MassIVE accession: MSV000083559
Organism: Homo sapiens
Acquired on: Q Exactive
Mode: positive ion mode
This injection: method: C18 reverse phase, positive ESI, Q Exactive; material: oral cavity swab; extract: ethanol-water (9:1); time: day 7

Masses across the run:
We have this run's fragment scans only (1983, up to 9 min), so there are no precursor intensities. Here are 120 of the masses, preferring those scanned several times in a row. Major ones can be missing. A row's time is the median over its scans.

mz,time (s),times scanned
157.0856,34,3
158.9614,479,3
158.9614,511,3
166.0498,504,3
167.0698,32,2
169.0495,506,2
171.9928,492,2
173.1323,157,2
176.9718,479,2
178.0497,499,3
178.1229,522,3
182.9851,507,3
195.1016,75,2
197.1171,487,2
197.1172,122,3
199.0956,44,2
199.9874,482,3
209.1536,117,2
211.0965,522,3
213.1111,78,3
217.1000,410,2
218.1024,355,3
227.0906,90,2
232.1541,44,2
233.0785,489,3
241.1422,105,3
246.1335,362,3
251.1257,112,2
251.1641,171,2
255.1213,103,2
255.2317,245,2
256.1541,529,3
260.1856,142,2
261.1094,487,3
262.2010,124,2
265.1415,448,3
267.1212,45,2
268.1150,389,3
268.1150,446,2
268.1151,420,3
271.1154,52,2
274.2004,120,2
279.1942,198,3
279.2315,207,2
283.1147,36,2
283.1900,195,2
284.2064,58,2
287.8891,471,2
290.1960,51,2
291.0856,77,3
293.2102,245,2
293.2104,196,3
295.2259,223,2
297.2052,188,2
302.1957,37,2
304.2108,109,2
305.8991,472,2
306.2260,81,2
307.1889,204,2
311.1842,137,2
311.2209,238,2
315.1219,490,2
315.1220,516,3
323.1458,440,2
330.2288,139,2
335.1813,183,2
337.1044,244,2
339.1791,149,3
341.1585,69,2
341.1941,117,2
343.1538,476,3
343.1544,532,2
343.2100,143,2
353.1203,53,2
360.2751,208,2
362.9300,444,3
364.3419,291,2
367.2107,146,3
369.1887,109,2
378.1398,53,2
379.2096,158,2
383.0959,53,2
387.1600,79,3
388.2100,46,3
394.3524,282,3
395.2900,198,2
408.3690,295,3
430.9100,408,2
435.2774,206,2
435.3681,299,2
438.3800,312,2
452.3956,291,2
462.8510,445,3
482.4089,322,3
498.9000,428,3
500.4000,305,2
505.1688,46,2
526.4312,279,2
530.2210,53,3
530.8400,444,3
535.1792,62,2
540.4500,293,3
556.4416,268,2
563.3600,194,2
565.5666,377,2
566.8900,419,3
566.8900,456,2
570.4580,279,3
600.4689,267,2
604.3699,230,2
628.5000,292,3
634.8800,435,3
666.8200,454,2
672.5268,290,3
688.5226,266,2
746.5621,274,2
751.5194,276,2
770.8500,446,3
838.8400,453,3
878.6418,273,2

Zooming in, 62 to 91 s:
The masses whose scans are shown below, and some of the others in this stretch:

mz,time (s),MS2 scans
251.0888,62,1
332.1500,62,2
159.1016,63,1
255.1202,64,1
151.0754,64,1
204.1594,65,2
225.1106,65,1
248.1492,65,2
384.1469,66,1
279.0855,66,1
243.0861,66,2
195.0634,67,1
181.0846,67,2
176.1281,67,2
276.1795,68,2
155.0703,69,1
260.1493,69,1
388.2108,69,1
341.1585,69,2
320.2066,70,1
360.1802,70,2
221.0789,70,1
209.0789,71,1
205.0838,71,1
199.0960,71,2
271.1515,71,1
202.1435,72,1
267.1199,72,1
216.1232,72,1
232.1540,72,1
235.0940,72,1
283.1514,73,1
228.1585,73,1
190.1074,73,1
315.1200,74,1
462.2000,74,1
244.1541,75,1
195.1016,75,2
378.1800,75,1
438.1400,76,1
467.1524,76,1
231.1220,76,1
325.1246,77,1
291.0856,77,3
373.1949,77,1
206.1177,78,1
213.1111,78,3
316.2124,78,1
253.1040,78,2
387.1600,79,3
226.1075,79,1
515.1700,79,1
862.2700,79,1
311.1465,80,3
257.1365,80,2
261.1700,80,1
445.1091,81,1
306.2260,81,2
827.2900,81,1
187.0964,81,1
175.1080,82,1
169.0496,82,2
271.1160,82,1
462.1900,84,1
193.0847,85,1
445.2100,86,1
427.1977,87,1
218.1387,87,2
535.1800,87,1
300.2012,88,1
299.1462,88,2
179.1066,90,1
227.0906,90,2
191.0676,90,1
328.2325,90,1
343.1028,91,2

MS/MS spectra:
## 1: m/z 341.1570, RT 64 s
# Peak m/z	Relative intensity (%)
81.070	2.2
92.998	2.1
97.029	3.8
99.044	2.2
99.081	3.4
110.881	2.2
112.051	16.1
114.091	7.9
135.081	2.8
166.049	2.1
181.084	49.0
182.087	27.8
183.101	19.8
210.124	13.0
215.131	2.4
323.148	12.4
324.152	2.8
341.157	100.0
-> Precursor loses H2O to 323.148. Low-mass fragments fit 114.091 C6H12NO+, 99.081 C6H11O+, 97.029 C5H5O2+.

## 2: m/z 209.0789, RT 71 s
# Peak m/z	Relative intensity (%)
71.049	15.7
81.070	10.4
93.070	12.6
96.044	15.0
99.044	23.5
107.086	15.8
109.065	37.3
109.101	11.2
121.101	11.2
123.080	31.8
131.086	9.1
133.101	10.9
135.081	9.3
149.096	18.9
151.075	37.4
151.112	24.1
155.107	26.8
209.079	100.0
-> Low-mass fragments fit 109.065 C7H9O+, 107.086 C8H11+, 99.044 C5H7O2+, 93.070 C7H9+, 71.049 C4H7O+.

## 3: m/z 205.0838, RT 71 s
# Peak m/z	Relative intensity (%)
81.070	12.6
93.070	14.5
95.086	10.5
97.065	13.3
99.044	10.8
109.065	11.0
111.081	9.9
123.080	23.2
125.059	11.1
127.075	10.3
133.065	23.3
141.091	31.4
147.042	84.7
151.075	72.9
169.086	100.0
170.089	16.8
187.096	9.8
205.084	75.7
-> Tentative composition C10H14NaO3+. This scan alone may not settle the call.

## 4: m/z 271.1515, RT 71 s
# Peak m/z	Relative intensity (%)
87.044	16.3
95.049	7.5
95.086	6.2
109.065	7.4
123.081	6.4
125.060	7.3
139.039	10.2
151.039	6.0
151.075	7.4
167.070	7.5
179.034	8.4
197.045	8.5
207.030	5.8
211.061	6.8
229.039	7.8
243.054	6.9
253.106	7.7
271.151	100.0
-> Tentative composition C12H24NaO5+. This spectrum alone may not be enough to confirm it.

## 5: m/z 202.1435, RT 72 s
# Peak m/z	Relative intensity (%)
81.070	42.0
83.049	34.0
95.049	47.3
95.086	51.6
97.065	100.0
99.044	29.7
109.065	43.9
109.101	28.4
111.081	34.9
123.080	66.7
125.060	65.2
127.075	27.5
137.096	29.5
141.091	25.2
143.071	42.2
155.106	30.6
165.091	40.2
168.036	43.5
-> Precursor loses C3H9N to 143.071, C3H9NO2 to 111.081. Fragments: 125.060 C7H9O2+, 97.065 C6H9O+, 95.086 C7H11+, 95.049 C6H7O+. Ion C10H20NO3+, likely [M+NH4]+ of C10H16O3; structure open.

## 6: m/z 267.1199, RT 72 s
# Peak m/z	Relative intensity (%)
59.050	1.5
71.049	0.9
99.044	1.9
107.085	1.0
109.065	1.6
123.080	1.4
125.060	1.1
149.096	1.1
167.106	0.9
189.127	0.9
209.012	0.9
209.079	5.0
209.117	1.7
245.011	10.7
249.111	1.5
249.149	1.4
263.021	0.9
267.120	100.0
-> Precursor loses H2O to 249.111. Ion C12H20NaO5+, likely [M+Na]+ of C12H20O5; structure open. This scan alone may not settle the call.

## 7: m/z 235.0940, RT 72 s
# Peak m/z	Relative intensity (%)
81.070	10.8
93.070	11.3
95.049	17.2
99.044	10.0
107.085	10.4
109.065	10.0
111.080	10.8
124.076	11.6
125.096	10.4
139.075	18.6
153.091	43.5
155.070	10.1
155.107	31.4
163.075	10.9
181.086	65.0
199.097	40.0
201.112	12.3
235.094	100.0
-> The ion is C11H16NaO4+. Another ion of the same compound would help confirm this.

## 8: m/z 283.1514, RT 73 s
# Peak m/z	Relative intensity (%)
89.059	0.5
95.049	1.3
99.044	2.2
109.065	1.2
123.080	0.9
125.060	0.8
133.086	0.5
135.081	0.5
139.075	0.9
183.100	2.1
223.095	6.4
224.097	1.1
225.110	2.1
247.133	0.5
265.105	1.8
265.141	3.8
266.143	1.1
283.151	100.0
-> Precursor loses H2O to 265.141. Assigned product ions: 265.141 C13H22NaO4+, 223.095 C10H16NaO4+. Ion C13H24NaO5+, likely [M+Na]+ of C13H24O5; structure open.

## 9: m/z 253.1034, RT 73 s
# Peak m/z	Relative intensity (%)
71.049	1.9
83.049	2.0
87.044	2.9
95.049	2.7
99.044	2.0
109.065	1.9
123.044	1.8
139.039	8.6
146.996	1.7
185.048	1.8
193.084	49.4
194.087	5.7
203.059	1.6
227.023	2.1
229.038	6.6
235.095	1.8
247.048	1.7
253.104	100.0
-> Precursor loses C2H4O2 to 193.084. Ion C11H18NaO5+, likely [M+Na]+ of C11H18O5; structure open. This scan alone may not settle the call.

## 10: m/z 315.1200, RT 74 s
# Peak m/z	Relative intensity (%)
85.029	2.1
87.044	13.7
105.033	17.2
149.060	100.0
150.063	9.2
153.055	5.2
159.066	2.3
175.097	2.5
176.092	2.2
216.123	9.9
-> Low-mass fragments fit 87.044 C4H7O2+. Candidate ion formulas, none certain: C13H19N2O7+ 0.13.

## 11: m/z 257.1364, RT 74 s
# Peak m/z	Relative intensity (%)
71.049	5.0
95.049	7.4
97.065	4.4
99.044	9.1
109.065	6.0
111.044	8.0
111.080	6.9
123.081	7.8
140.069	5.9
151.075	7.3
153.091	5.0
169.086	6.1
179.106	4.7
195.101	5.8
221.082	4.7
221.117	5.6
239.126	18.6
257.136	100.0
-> Precursor loses H2O to 239.126. Low-mass fragments fit 99.044 C5H7O2+, 97.065 C6H9O+, 71.049 C4H7O+.

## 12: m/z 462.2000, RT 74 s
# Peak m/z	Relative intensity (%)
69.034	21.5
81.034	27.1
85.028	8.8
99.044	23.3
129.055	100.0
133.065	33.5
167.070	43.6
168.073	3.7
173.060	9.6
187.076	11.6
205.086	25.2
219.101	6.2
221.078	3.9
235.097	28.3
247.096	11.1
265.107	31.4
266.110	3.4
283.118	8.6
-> Assigned ions: 167.070 C9H11O3+, 129.055 C6H9O3+. Ion C20H32NO11+, likely [M+NH4]+ of C20H28O11; structure open.

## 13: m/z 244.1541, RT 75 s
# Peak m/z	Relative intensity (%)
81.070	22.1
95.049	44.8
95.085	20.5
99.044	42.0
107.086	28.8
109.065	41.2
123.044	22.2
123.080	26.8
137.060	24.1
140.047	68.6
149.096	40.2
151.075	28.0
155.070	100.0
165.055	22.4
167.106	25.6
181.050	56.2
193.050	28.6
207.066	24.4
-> Peaks explained: 155.070 C8H11O3+, 95.049 C6H7O+. Ion C12H22NO4+, likely [M+NH4]+ of C12H18O4; structure open.

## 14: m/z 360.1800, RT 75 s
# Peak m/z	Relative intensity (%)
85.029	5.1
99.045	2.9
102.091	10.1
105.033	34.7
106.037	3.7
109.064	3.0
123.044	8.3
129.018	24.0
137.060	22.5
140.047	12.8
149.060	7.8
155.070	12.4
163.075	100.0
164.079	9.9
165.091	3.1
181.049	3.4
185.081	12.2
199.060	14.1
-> Assigned product ions: 163.075 C10H11O2+, 137.060 C8H9O2+, 129.018 C5H5O4+, 105.033 C7H5O+. Ion C20H26NO5+, likely [M+NH4]+ of C20H22O5; structure open.

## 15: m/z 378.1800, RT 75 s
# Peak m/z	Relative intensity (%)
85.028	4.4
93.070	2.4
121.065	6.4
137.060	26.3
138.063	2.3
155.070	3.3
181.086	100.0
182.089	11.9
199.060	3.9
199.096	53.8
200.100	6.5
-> Unknown.

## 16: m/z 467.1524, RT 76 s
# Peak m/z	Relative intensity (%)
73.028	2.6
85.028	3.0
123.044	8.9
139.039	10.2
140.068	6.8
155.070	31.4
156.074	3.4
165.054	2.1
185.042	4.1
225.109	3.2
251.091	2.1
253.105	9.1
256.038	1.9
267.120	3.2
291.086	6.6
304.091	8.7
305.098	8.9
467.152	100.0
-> Precursor loses C6H10O5 to 305.098. Tentative composition C20H28NaO11+. This scan alone may not settle the call.
Candidates for C20H28O11 [M+Na]+, with the chance of each: C=CC1C(OC2OC(CO)C(O)C(O)C2O)OC=C(C(=O)OC)C1C=CCC(=O)OC: 0.13; none of these: 0.87

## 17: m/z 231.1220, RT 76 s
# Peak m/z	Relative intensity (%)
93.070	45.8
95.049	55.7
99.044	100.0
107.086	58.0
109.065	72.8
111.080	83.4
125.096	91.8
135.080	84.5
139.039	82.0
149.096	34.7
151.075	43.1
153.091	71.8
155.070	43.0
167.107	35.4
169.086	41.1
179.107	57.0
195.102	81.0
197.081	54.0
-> Elutes with scan 9, and the two masses fit one molecule, C11H18O5, as [M+Na]+ there and [M+H]+ here. That would make the ion C11H19O5+.

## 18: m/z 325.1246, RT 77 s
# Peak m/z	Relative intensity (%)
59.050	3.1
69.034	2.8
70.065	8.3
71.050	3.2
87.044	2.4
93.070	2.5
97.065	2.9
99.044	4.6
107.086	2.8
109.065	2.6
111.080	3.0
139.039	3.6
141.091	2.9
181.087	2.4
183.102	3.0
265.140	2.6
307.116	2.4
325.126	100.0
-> Low-mass fragments fit 141.091 C8H13O2+, 139.039 C7H7O3+, 71.050 C4H7O+, 70.065 C4H8N+, 59.050 C3H7O+. Commonly read as 70.065 (proline immonium), though other structures fit.

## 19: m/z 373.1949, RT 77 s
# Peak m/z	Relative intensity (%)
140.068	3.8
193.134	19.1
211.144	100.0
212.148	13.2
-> Peaks explained: 211.144 C11H19N2O2+, 193.134 C11H17N2O+. Tentative composition C17H29N2O7+.

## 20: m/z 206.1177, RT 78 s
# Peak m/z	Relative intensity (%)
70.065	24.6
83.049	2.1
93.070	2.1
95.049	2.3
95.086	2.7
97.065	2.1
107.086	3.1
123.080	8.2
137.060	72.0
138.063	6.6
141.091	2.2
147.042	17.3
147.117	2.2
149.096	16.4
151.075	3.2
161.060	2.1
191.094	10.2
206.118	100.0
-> Assigned ions: 151.075 C9H11O2+, 137.060 C8H9O2+, 107.086 C8H11+, 70.065 C4H8N+. The ion is C12H16NO2+.

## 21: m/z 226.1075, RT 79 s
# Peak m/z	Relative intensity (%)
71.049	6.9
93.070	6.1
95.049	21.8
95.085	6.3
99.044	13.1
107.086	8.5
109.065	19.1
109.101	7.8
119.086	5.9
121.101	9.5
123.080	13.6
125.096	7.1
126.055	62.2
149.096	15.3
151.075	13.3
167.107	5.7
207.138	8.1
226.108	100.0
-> Precursor loses C2H5NO2 to 151.075. Ion C11H16NO4+, likely [M+H]+ of C11H15NO4; structure open. This scan alone may not settle the call.

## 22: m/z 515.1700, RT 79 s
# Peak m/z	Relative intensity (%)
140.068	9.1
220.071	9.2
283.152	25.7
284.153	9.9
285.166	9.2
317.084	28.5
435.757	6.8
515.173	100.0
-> Tentative composition C21H32NaO13+. This scan alone may not settle the call.

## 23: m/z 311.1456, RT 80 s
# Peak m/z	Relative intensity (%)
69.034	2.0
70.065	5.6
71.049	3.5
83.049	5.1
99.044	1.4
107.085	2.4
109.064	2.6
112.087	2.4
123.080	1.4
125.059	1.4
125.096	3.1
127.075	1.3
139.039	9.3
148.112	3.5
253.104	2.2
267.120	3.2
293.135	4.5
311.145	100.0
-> Precursor loses H2O to 293.135. Candidate ion formulas, none certain: C12H19N6O4+ 0.79. The first would be C12H18N6O4 as [M+H]+. If C12H19N6O4+: peaks explained: 139.039 C7H7O3+, 83.049 C5H7O+, 70.065 C4H8N+.

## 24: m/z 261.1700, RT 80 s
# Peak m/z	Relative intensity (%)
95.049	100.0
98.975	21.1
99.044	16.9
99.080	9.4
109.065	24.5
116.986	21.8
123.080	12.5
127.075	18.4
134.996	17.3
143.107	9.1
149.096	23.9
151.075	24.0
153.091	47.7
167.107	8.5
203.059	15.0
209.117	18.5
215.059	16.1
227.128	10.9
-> Peaks explained: 109.065 C7H9O+, 95.049 C6H7O+. Tentative composition C13H25O5+.

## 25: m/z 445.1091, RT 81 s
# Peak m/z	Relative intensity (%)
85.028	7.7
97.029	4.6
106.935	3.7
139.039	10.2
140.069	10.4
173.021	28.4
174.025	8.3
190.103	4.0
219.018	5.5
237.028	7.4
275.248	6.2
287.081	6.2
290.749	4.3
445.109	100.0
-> Low-mass fragments fit 97.029 C5H5O2+, 85.028 C4H5O2+.

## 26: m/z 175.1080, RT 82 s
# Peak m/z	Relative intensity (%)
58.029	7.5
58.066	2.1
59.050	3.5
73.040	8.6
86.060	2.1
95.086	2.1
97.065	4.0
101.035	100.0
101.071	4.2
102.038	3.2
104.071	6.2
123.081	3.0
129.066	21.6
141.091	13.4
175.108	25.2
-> Precursor loses C2H6O to 129.066. Ion C7H15N2O3+, likely [M+H]+ of C7H14N2O3; structure open.
Candidates for C7H14N2O3 [M+H]+, with the chance of each: 4,5-diethoxyimidazolidin-2-one, CCOC1NC(=O)NC1OCC: 0.34; none of these: 0.66

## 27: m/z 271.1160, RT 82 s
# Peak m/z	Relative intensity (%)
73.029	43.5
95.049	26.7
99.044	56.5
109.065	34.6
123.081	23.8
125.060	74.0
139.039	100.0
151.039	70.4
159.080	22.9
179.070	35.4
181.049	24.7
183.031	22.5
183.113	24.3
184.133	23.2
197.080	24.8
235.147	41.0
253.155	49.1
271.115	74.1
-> Tentative composition C11H20NaO6+. Another ion of the same compound would help confirm this.

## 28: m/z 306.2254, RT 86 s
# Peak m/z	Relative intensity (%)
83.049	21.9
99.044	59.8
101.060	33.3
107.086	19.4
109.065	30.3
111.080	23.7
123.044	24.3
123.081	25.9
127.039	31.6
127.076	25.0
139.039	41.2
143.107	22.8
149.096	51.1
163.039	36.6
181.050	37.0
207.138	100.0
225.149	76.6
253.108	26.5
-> Tentative composition C15H32NO5+. This scan alone may not settle the call.

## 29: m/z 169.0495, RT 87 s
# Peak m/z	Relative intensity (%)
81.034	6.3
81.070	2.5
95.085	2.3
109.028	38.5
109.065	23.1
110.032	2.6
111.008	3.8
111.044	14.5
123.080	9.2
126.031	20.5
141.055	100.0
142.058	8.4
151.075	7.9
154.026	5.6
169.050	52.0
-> Precursor loses CO to 141.055, C2H4O2 to 109.028. Fragment formulas: 141.055 C7H9O3+, 111.044 C6H7O2+, 109.028 C6H5O2+, 81.034 C5H5O+. Ion C8H9O4+, likely [M+H]+ of C8H8O4; structure open.

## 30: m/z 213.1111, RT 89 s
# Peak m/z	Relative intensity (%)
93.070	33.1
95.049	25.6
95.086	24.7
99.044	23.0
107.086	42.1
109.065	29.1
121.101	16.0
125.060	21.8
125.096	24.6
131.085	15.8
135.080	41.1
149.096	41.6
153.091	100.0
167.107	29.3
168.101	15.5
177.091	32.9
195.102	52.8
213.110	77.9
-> Precursor loses H2O to 195.102, 2 H2O to 177.091, CH2O2 to 167.107, C2H4O2 to 153.091. Candidate ion formulas, none certain: C11H17O4+ 0.89. If C11H17O4+: peaks explained: 195.102 C11H15O3+, 153.091 C9H13O2+, 107.086 C8H11+.

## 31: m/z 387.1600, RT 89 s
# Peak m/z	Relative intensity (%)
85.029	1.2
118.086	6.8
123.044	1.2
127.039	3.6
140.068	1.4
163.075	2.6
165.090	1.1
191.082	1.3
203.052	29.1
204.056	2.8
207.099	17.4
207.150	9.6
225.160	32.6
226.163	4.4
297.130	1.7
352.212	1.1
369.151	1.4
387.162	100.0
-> Assigned ions: 207.099 C10H16NaO3+, 203.052 C6H12NaO6+, 163.075 C10H11O2+, 127.039 C6H7O3+. Ion C16H28NaO9+, likely [M+Na]+ of C16H28O9; structure open.

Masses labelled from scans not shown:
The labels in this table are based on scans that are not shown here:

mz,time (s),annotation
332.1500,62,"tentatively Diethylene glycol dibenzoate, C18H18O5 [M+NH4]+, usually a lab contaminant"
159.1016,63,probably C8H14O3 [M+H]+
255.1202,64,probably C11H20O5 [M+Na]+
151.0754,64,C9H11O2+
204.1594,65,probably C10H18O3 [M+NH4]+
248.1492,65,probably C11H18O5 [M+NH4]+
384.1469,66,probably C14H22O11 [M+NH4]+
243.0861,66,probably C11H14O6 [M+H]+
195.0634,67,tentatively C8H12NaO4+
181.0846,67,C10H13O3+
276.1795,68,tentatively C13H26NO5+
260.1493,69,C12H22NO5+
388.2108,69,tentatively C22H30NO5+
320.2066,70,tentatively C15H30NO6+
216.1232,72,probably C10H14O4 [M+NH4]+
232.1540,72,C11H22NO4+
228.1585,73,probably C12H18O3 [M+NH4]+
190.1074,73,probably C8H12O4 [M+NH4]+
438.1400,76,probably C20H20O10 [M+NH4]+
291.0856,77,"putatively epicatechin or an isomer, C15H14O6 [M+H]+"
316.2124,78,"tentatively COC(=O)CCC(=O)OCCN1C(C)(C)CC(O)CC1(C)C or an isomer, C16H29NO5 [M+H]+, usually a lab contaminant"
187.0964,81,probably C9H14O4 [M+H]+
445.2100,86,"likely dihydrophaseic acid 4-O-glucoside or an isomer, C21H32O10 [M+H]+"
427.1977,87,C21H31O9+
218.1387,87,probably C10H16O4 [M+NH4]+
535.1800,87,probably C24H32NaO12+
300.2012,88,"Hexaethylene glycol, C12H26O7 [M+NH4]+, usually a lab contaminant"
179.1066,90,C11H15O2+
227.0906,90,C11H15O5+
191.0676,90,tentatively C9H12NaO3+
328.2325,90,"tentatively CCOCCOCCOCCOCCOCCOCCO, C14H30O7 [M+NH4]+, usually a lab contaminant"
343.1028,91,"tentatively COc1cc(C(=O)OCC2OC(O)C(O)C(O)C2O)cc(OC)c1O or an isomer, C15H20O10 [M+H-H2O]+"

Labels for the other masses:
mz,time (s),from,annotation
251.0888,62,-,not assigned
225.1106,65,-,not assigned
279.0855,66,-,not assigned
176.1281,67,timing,probably [M+NH4]+ of the molecule that gives 159.1016 (C8H14O3)
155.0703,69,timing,probably [M+H-H2O]+ of the molecule that gives 190.1074 (C8H12O4)
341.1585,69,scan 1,not assigned
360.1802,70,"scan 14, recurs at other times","probably C20H22O5 [M+NH4]+ (perhaps background, or a peak's tail)"
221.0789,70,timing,probably [M+Na]+ of the molecule that gives 216.1232 (C10H14O4)
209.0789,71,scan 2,not assigned
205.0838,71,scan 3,tentatively C10H14NaO3+
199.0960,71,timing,probably [M+H]+ of the molecule that gives 216.1232 (C10H14O4)
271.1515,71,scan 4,tentatively C12H24NaO5+
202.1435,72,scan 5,probably C10H16O3 [M+NH4]+
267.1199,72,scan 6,probably C12H20O5 [M+Na]+
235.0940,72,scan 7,probably C11H16NaO4+
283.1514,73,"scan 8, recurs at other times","probably C13H24O5 [M+Na]+ (perhaps background, or a peak's tail)"
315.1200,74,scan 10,not assigned
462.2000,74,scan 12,probably C20H28O11 [M+NH4]+
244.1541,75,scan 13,probably C12H18O4 [M+NH4]+
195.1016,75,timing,probably [M+H-2H2O]+ of the molecule that gives 231.1220 (C11H18O5)
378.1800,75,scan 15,not assigned
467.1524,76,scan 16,tentatively C20H28NaO11+
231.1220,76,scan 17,probably C11H18O5 [M+H]+
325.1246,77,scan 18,not assigned
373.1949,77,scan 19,tentatively C17H29N2O7+
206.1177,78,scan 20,C12H16NO2+
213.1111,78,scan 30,not assigned
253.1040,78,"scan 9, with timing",probably [M+Na]+ of the molecule that gives 231.1220 (C11H18O5)
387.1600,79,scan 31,probably C16H28O9 [M+Na]+
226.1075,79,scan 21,probably C11H15NO4 [M+H]+
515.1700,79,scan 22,tentatively C21H32NaO13+
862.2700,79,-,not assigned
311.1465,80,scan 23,not assigned
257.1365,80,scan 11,not assigned
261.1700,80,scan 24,tentatively C13H25O5+
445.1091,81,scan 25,not assigned
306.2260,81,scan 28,tentatively C15H32NO5+
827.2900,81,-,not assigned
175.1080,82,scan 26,probably C7H14N2O3 [M+H]+
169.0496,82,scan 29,probably C8H8O4 [M+H]+
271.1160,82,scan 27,tentatively C11H20NaO6+
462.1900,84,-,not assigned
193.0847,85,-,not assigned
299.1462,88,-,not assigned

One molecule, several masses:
- At 63 s, 2 masses probably come from one molecule, C8H14O3: 159.1016 [M+H]+ and 176.1281 [M+NH4]+.
- At 72 s, 3 masses probably come from one molecule, C10H14O4: 216.1232 [M+NH4]+, 199.0960 [M+H]+ and 221.0789 [M+Na]+.
- At 73 s, 2 masses probably come from one molecule, C8H12O4: 190.1074 [M+NH4]+ and 155.0703 [M+H-H2O]+.
- At 76 s, 3 masses probably come from one molecule, C11H18O5: 231.1220 [M+H]+, 253.1040 [M+Na]+ and 195.1016 [M+H-2H2O]+.